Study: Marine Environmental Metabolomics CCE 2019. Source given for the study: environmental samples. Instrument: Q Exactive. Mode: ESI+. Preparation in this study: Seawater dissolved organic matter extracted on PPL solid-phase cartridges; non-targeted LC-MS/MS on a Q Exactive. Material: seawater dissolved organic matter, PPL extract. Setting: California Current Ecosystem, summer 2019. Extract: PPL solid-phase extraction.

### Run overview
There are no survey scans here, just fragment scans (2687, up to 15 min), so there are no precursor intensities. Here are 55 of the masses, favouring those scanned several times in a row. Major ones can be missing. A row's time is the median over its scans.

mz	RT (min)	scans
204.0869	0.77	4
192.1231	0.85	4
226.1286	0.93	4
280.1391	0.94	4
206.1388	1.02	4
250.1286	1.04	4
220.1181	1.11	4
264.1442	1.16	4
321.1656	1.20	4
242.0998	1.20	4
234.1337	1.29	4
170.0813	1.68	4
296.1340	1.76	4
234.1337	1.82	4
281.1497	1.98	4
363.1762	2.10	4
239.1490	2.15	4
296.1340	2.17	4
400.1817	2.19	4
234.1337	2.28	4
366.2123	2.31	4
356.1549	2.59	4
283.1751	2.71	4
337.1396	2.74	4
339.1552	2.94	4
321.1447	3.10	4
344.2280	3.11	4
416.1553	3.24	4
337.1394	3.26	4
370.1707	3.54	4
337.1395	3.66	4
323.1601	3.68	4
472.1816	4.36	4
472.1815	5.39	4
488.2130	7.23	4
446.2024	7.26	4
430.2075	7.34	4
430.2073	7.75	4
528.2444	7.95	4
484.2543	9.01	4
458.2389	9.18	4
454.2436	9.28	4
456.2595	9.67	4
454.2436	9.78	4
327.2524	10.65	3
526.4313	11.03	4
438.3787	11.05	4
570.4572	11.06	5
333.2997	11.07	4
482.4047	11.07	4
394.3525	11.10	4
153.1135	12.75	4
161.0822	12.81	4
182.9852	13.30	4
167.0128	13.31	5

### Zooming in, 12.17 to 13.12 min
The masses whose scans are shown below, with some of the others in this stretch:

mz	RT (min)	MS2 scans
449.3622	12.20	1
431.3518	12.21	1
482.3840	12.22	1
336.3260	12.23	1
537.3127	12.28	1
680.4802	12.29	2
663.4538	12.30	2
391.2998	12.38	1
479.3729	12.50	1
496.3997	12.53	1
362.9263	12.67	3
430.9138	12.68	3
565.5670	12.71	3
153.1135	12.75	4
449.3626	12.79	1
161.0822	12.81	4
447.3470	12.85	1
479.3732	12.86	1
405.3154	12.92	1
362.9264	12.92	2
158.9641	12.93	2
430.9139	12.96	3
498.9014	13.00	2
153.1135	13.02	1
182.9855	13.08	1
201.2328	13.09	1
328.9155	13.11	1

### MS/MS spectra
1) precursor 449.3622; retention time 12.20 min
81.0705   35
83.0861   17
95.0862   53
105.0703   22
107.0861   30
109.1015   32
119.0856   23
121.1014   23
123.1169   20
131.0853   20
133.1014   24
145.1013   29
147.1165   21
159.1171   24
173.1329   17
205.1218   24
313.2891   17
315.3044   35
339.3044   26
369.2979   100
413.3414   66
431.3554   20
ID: Fragments: 145.1013 C11H13+, 133.1014 C10H13+, 109.1015 C8H13+, 107.0861 C8H11+, 95.0862 C7H11+, 81.0705 C6H9+. Composition C28H49O4+; not identified further.

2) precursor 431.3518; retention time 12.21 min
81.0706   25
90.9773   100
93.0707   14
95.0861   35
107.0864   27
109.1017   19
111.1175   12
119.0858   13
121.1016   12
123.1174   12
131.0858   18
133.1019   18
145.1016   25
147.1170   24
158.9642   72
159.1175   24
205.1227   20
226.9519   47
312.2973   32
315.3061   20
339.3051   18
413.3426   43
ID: Composition C28H47O3+; not identified further. This ion alone may not settle the call.

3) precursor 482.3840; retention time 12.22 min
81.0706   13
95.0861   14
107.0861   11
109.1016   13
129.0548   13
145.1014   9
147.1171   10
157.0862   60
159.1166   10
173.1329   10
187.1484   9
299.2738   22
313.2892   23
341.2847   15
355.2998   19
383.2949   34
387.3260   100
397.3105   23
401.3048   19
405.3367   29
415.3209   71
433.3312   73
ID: Peaks explained: 415.3209 C27H43O3+, 387.3260 C26H43O2+, 157.0862 C8H13O3+. Ion C28H52NO5+, likely [M+NH4]+ of C28H48O5; structure open.

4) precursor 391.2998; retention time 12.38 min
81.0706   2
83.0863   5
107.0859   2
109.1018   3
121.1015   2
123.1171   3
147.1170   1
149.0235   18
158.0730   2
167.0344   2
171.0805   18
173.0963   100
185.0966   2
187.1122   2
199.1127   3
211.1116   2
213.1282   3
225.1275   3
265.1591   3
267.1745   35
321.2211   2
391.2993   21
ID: Assigned product ions: 267.1745 C19H23O+, 173.0963 C12H13O+. Composition C28H39O+; not identified further.

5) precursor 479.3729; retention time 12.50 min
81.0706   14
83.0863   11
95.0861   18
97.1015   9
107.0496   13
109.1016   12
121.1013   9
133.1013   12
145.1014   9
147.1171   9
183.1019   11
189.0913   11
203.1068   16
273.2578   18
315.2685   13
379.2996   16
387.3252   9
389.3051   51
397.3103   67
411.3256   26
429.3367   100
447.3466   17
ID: Fragment formulas: 429.3367 C28H45O3+, 397.3103 C27H41O2+, 273.2578 C20H33+, 95.0861 C7H11+. Ion C29H51O5+, likely [M+H]+ of C29H50O5; structure open.

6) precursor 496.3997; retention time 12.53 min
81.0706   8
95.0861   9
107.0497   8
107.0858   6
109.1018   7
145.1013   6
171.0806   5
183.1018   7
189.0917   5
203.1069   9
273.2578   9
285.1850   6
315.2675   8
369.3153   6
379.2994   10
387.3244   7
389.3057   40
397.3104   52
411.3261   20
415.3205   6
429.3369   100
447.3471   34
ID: Elutes with scan 5, and together they fit one molecule, C29H50O5, as [M+H]+ there and [M+NH4]+ here. That would make the ion C29H54NO5+.

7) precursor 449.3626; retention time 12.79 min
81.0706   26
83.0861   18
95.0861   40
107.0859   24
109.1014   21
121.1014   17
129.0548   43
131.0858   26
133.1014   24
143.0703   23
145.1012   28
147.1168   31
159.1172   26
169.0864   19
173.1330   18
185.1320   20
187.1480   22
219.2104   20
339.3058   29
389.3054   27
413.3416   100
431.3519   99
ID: Fragment formulas: 413.3416 C28H45O2+, 129.0548 C6H9O3+, 95.0861 C7H11+. Composition C28H49O4+; not identified further.
Structure candidates for C28H48O4 [M+H]+, most likely first:
- Typhasterol, CC(C)C(C)C(O)C(O)C(C)C1CCC2C3CC(=O)C4CC(O)CCC4(C)C3CCC12C 0.12
- not listed 0.88

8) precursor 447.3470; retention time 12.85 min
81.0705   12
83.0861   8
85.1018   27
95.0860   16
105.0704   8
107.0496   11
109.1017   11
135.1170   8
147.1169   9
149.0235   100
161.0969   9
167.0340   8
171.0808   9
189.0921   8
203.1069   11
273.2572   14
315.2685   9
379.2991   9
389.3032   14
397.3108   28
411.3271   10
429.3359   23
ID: Assigned product ions: 397.3108 C27H41O2+, 149.0235 C8H5O3+, 85.1018 C6H13+. Composition C28H47O4+; not identified further.

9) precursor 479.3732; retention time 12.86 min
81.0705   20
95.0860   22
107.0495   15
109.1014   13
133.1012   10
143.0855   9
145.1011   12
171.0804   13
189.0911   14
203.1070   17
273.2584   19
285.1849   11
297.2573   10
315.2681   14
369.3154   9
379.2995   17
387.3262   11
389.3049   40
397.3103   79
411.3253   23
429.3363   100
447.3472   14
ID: Ion C29H51O5+, likely [M+H]+ of C29H50O5; structure open.

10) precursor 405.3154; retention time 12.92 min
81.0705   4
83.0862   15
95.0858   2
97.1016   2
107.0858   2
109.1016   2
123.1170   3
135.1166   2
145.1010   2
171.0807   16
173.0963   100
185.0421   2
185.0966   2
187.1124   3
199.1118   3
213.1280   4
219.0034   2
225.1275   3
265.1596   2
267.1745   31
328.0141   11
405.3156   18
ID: Assigned product ions: 267.1745 C19H23O+, 173.0963 C12H13O+, 171.0807 C12H11O+, 83.0862 C6H11+. Tentative composition C29H41O+.

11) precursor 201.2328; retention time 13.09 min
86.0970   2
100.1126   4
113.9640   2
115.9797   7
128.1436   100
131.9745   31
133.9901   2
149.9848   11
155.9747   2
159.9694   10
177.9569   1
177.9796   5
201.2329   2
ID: Ion C12H29N2+, likely [M+H]+ of C12H28N2; structure open.
Structure candidates for C12H28N2 [M+H]+, most likely first:
- N,N,N',N'-tetraethylbutane-1,4-diamine, CCN(CC)CCCCN(CC)CC 0.10
- not listed 0.90

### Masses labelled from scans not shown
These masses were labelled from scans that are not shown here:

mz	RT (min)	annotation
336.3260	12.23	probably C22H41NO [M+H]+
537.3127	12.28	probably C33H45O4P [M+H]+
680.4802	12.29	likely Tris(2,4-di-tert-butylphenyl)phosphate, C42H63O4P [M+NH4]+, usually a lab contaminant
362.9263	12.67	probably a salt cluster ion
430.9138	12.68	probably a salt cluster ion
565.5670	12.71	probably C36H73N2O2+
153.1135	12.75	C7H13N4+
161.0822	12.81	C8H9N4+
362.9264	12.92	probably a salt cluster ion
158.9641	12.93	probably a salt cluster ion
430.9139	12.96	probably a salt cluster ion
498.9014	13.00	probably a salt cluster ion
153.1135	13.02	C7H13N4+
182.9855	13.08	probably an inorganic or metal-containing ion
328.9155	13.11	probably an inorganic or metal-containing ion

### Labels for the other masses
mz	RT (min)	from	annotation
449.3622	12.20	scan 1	C28H49O4+
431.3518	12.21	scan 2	probably C28H47O3+
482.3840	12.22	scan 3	probably C28H48O5 [M+NH4]+
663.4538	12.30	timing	probably [M+H]+ of the molecule that gives 680.4802 (likely Tris(2,4-di-tert-butylphenyl)phosphate), usually a lab contaminant
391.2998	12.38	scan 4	C28H39O+
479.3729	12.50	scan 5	probably C29H50O5 [M+H]+
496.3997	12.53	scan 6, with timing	probably [M+NH4]+ of the molecule that gives 479.3729 (C29H50O5)
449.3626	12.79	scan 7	C28H49O4+
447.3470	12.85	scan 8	C28H47O4+
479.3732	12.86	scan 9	probably C29H50O5 [M+H]+
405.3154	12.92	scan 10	tentatively C29H41O+
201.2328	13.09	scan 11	probably C12H28N2 [M+H]+

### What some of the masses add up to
- At 12.29 min, 2 masses probably come from one molecule, likely Tris(2,4-di-tert-butylphenyl)phosphate (C42H63O4P), usually a lab contaminant: 680.4802 [M+NH4]+ and 663.4538 [M+H]+.
- At 12.50 min, 2 masses probably come from one molecule, C29H50O5: 479.3729 [M+H]+ and 496.3997 [M+NH4]+.